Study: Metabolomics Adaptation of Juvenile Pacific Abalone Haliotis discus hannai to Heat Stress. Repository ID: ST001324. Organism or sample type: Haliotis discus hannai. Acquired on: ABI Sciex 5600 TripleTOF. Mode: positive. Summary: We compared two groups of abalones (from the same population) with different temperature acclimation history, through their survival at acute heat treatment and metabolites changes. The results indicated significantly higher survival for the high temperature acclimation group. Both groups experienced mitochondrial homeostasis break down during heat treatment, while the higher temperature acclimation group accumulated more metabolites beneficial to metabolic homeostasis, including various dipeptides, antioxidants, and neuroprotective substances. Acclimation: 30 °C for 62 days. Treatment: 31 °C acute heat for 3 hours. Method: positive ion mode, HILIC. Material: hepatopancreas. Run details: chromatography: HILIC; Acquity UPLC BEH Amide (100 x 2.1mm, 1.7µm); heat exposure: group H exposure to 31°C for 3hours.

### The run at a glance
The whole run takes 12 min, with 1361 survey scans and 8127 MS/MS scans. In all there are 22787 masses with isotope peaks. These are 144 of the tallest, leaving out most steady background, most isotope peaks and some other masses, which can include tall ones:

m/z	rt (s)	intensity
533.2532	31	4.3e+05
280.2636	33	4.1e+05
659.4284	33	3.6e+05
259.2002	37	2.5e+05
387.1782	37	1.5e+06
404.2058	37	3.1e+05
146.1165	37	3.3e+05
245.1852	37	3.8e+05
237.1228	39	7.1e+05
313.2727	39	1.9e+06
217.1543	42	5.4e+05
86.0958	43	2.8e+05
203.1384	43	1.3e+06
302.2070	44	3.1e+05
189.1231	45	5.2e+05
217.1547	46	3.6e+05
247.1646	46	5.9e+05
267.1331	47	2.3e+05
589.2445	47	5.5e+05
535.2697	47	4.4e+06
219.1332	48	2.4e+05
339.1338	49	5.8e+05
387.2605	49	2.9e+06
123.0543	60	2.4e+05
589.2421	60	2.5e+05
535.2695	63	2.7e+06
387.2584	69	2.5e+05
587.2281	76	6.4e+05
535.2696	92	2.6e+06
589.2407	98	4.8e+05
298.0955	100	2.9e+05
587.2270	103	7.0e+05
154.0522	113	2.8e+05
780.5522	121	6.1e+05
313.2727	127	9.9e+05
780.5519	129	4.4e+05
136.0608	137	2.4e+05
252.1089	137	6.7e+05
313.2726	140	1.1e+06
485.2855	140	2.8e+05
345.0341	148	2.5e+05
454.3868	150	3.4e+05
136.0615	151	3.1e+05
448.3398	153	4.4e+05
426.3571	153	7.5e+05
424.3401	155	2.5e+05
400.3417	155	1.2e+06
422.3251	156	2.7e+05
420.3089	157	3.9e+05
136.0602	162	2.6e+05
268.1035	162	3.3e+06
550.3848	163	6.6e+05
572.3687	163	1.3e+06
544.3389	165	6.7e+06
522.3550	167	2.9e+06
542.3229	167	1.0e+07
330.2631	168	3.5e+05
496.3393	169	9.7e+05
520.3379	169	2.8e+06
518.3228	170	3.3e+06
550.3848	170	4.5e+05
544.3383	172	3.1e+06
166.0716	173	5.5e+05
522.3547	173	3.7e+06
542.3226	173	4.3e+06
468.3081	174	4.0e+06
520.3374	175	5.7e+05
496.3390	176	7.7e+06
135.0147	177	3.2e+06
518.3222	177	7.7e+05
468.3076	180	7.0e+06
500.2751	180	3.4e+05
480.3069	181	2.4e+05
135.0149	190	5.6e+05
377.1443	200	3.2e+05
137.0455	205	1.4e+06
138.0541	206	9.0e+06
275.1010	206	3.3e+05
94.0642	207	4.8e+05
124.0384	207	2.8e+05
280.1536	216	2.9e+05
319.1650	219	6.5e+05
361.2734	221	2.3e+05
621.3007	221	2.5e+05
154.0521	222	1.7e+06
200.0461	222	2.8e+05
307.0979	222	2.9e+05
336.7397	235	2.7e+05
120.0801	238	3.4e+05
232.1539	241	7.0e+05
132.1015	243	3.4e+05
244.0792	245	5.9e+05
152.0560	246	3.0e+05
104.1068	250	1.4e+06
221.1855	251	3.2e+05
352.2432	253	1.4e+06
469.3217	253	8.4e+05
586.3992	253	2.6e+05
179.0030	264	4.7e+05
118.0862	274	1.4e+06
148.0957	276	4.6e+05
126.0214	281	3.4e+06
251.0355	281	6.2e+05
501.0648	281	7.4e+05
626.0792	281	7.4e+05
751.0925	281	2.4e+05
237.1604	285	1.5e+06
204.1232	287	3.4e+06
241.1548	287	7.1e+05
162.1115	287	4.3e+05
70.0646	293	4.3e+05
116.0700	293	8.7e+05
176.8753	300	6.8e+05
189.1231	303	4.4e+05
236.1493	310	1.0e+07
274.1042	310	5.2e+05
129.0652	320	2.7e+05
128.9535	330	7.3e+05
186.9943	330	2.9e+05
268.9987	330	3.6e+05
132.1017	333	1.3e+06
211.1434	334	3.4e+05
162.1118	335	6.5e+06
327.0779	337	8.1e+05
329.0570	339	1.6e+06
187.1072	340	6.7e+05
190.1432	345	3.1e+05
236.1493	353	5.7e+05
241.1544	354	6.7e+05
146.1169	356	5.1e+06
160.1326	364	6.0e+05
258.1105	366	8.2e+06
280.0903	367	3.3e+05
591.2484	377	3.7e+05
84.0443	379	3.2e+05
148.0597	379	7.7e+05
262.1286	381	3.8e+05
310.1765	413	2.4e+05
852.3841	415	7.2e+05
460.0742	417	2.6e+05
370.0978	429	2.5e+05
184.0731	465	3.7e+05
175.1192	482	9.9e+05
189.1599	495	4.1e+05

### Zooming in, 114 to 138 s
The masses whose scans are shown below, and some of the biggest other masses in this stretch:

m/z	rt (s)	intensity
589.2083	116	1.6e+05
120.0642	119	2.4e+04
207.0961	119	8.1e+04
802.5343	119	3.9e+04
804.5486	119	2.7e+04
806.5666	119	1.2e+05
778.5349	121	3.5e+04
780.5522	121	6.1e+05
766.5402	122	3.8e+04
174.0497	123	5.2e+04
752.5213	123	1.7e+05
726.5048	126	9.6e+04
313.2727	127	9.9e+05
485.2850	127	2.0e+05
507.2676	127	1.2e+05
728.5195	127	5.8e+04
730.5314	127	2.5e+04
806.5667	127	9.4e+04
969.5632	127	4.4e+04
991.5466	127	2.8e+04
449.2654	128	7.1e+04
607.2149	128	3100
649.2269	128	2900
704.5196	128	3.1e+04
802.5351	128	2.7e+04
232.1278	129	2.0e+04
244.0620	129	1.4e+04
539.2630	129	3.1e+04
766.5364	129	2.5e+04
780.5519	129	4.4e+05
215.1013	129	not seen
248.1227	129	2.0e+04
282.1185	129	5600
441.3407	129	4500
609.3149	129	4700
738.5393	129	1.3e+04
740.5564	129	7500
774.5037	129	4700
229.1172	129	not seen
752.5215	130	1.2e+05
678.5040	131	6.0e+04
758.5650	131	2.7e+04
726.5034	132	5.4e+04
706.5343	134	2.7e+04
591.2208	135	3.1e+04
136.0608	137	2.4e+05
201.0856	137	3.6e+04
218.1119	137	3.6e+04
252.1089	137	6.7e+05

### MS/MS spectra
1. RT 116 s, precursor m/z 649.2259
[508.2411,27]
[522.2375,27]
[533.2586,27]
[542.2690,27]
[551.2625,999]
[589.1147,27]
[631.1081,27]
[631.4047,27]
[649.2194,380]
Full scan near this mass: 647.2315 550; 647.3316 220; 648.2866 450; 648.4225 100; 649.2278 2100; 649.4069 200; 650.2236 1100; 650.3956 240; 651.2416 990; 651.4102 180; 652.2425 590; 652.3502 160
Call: Ranked ion formulas (unconfirmed): C27H41N2O14S+, score 0.08.

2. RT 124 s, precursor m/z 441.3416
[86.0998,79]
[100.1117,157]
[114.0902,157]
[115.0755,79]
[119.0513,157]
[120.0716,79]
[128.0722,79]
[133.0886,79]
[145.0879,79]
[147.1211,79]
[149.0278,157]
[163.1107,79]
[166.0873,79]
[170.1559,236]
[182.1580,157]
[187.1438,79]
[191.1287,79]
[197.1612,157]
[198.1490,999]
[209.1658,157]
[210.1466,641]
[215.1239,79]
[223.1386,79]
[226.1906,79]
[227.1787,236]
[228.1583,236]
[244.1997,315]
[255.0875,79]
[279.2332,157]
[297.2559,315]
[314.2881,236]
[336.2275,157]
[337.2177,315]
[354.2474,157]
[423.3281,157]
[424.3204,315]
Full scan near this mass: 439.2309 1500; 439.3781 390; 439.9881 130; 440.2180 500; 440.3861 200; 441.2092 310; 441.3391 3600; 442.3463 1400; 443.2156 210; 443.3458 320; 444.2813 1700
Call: Ion C23H45N4O4+, likely [M+H]+ of C23H44N4O4; structure open. (p = 0.93).
Peak formulas, by exact mass: 100.1117: C6H14N+; 115.0755: C6H11O2+; 119.0513: C8H7O+; 128.0722: C6H10NO2+; 145.0879: C7H13O3+; 166.0873: C9H12NO2+; 170.1559: C10H20NO+; 191.1287: C9H19O4+; 209.1658: C12H21N2O+; 210.1466: C7H20N3O4+; 227.1787: C12H23N2O2+; 279.2332: C18H31O2+; 297.2559: C17H33N2O2+; 314.2881: C22H36N+; 424.3204: C23H42N3O4+ loss of NH3

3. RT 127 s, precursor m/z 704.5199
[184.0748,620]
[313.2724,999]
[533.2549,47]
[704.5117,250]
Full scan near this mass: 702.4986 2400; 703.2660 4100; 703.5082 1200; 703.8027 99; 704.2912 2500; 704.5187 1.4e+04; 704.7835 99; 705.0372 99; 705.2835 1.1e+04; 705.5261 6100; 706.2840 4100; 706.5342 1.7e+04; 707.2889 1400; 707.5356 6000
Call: PC 30:1, C38H74NO8P, [M+H]+; phosphatidylcholine by its class-specific fragments.
Peak formulas, by exact mass: 184.0748: C5H15NO4P+

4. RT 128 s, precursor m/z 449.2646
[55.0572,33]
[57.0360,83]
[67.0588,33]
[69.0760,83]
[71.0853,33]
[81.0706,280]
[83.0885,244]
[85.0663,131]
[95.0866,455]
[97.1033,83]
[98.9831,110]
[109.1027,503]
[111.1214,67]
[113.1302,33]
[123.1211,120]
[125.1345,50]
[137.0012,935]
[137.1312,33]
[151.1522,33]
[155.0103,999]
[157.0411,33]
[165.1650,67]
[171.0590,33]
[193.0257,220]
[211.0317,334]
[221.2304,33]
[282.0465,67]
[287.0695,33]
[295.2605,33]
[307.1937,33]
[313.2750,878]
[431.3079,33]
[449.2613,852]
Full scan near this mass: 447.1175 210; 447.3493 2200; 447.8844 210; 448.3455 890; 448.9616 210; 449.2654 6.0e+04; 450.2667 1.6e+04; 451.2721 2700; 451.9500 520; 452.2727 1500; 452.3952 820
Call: Ranked ion formulas (unconfirmed): C22H42O7P+, score 0.60. If right, neutral C22H41O7P, [M+H]+. If C22H42O7P+: fragment formulas: 313.2750 C19H37O3+, 193.0257 C6H10O5P+, 165.1650 C12H21+, 155.0103 C3H8O5P+, 137.0012 C3H6O4P+, 125.1345 C9H17+, 109.1027 C8H13+, 97.1033 C7H13+, 95.0866 C7H11+, 85.0663 C5H9O+, 81.0706 C6H9+.

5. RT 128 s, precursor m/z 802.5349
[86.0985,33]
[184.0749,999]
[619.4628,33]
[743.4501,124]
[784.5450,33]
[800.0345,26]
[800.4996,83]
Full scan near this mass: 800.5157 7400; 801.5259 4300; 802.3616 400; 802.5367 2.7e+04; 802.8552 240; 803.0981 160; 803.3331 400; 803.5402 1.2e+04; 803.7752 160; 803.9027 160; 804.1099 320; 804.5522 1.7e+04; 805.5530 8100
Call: Best ion formula, uncertain: C46H77NO8P+. A better scan would help confirm this. (p = 0.80).
Peak formulas, by exact mass: 184.0749: C5H15NO4P+

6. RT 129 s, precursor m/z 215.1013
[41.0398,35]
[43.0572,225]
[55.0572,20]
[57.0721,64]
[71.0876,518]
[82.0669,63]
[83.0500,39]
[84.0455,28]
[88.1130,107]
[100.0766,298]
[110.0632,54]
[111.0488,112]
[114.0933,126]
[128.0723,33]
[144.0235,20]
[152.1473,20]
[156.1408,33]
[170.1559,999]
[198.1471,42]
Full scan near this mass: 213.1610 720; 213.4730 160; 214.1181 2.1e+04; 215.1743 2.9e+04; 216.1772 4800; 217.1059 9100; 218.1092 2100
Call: Fragments with one fitting formula: 88.1130 C5H14N+.

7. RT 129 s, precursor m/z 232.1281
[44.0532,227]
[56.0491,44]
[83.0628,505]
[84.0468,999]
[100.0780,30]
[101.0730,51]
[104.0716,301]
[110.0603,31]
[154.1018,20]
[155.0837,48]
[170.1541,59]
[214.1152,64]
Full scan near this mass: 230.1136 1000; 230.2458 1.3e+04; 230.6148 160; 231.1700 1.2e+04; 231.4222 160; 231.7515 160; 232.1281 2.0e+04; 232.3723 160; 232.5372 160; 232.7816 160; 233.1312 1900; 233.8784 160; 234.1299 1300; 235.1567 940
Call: Fragments with one fitting formula: 104.0716 C4H10NO2+.

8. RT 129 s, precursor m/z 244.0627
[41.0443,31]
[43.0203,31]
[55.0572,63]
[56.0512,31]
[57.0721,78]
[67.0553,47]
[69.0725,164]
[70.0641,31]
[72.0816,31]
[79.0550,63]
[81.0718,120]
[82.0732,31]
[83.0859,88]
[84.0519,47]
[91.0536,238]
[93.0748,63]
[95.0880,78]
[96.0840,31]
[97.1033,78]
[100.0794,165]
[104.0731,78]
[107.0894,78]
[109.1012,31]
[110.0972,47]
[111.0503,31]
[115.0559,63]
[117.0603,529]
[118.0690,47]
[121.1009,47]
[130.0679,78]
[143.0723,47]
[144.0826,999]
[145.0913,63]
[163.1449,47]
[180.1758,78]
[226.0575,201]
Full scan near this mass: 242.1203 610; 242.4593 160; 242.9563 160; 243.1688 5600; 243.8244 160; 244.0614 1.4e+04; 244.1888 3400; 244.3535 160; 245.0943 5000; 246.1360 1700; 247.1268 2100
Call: Ranked ion formulas (unconfirmed): C10H14NO4S+, score 0.21. Fragments with one fitting formula: 115.0559 C9H7+, 83.0859 C6H11+, 79.0550 C6H7+.

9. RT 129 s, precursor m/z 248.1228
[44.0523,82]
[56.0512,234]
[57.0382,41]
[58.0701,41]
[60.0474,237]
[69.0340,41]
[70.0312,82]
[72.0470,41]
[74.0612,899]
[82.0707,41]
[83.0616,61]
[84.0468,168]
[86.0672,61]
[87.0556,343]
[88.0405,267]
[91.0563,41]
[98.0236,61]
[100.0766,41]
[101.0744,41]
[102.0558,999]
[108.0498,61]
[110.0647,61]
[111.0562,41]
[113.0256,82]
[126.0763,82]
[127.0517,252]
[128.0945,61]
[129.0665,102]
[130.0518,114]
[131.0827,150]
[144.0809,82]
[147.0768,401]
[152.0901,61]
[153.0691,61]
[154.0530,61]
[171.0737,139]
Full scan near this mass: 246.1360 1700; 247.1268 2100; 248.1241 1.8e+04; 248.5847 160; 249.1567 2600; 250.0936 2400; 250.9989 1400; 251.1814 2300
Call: Ranked ion formulas (unconfirmed): C9H18N3O5+, score 0.37. Fragments with one fitting formula: 102.0558 C4H8NO2+, 87.0556 C3H7N2O+, 83.0616 C4H7N2+, 74.0612 C3H8NO+, 56.0512 C3H6N+.

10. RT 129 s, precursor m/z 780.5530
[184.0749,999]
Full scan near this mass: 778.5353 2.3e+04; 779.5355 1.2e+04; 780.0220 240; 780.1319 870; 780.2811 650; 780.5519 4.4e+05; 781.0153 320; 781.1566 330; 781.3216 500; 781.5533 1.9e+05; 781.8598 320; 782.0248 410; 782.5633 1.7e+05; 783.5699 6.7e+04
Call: Best ion formula, uncertain: C42H80NNaO8P+. Another ion of the same compound would help confirm this. (p = 0.84)

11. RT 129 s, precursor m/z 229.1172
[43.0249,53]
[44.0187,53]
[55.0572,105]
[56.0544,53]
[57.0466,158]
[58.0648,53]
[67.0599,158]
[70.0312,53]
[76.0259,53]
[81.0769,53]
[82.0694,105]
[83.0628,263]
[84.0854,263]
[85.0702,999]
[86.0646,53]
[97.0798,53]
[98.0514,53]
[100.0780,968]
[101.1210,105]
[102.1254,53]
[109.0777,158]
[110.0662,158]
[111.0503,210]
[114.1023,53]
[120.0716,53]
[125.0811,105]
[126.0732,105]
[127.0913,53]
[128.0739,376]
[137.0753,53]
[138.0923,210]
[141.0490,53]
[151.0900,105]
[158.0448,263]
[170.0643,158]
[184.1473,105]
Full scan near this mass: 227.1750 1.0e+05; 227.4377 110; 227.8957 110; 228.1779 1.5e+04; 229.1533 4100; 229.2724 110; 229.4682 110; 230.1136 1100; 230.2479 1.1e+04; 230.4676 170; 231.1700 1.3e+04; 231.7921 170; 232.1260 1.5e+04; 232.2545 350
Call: Best ion formula, uncertain: C10H17N2O4+. The call may need more than this one scan. Much of the strong signal is not assigned to this ion.

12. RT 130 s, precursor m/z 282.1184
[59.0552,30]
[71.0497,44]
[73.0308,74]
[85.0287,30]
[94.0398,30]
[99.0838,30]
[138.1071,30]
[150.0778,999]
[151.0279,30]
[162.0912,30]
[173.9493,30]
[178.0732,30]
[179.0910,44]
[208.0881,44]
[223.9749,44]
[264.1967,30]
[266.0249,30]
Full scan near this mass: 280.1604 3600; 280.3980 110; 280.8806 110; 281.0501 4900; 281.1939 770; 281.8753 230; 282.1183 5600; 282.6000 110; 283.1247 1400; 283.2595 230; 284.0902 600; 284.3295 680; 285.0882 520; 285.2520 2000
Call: Ion formula C11H16N5O4+; adduct and structure open. (p = 0.99). Class: Purine nucleosides.
Peak formulas, by exact mass: 71.0497: C4H7O+

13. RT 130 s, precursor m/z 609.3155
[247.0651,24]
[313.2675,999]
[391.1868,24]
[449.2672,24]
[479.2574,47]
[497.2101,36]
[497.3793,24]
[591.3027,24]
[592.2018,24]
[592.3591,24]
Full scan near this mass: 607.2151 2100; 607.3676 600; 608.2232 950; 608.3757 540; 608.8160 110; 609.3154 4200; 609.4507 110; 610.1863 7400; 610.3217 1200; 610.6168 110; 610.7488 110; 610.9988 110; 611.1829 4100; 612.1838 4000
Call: Ranked ion formulas (unconfirmed): C34H45N2O8+, score 0.46.

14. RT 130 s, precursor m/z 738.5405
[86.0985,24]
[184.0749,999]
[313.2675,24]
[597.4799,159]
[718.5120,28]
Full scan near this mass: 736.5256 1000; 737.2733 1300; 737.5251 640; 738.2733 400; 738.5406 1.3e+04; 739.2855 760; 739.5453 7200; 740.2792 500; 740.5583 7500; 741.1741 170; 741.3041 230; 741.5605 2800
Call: [M+H]+ of PC O-34:5, C42H76NO7P (rule-based lipid annotation).
Peak formulas, by exact mass: 184.0749: C5H15NO4P+

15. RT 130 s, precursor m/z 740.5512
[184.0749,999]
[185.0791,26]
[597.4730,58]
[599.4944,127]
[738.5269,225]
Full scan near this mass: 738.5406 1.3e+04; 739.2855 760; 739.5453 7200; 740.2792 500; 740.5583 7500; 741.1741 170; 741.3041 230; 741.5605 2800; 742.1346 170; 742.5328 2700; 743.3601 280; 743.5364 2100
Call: Ranked ion formulas (unconfirmed): C40H80NNaO7P+, score 0.30.

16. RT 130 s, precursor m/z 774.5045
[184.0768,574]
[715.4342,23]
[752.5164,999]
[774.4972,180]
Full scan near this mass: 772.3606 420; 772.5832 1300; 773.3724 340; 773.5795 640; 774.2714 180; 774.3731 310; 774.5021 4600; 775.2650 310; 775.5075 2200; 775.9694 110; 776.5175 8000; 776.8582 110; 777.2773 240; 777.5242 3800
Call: Best ion formula, uncertain: C44H73NO8P+. Much of the strong signal is not assigned to this ion.

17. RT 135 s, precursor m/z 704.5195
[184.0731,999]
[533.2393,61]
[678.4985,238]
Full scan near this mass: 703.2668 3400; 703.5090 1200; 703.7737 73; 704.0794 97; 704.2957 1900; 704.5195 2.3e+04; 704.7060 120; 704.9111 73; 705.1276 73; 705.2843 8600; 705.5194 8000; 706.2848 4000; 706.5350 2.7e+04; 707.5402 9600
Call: Level 3: PC 30:1 | C38H74NO8P | [M+H]+.
Peak formulas, by exact mass: 184.0731: C5H15NO4P+

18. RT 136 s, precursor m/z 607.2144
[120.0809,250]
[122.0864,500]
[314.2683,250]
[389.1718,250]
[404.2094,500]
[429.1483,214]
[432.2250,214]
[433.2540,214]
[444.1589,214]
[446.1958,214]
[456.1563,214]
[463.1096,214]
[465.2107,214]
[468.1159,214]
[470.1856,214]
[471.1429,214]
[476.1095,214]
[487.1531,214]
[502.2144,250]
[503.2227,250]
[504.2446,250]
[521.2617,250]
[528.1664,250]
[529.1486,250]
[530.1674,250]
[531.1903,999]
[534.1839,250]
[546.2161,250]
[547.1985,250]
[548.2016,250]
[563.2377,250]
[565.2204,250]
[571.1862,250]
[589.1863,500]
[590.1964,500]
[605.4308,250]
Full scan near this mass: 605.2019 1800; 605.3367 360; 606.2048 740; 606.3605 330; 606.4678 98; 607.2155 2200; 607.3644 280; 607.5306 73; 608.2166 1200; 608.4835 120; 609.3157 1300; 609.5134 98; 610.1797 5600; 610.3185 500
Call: Losses from the precursor: NH3 to 590.1964, C2H4O2 to 547.1985.

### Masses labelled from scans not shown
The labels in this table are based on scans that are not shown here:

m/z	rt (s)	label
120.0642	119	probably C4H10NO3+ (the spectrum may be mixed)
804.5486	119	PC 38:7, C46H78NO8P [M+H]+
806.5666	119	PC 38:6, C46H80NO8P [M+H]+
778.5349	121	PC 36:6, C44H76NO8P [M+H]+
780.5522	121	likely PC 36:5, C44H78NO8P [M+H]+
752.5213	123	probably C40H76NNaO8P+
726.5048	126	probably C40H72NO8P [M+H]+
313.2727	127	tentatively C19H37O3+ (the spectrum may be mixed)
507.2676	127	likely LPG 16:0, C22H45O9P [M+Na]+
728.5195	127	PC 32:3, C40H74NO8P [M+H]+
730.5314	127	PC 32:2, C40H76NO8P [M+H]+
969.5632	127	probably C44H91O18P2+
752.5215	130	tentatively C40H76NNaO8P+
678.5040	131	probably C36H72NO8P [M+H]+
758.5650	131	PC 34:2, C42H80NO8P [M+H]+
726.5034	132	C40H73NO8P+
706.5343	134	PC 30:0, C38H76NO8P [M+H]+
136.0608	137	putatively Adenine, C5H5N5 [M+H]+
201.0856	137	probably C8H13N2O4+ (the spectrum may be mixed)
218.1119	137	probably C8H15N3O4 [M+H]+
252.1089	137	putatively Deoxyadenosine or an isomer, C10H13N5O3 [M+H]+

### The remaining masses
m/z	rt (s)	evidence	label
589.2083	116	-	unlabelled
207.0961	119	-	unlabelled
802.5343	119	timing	probably [M+Na]+ of the molecule that gives 780.5522 (likely PC 36:5)
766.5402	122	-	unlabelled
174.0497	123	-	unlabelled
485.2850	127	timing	probably [M+H]+ of the molecule that gives 507.2676 (likely LPG 16:0)
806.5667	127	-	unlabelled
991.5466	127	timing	probably [2M+Na]+ of the molecule that gives 507.2676 (likely LPG 16:0)
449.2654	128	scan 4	unlabelled
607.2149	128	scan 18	unlabelled
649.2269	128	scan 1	unlabelled
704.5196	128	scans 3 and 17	PC 30:1, C38H74NO8P [M+H]+
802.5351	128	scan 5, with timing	tentatively C46H77NO8P+, though it may just be [M+2Na-H]+ of the molecule that gives 758.5650 (PC 34:2)
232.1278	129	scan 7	unlabelled
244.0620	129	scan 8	unlabelled
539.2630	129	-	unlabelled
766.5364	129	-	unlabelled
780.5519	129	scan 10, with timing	probably [M+Na]+ of the molecule that gives 758.5650 (PC 34:2)
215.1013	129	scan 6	unlabelled
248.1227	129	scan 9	unlabelled
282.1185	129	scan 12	C11H16N5O4+
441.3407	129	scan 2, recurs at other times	probably C23H44N4O4 [M+H]+ (perhaps background, or a peak's tail)
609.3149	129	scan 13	unlabelled
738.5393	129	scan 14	PC O-34:5, C42H76NO7P [M+H]+
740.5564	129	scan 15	unlabelled
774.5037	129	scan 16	tentatively C44H73NO8P+ (the spectrum may be mixed)
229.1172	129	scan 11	tentatively C10H17N2O4+ (the spectrum may be mixed) (not in the survey scan, so doubtful)
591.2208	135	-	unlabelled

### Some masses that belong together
- At 121 s, 2 masses probably come from one molecule, likely PC 36:5 (C44H78NO8P): 780.5522 [M+H]+ and 802.5343 [M+Na]+.
- At 127 s, 3 masses probably come from one molecule, likely LPG 16:0 (C22H45O9P): 507.2676 [M+Na]+, 485.2850 [M+H]+ and 991.5466 [2M+Na]+.
- At 131 s, 2 masses probably come from one molecule, PC 34:2 (C42H80NO8P): 758.5650 [M+H]+ and 780.5519 [M+Na]+.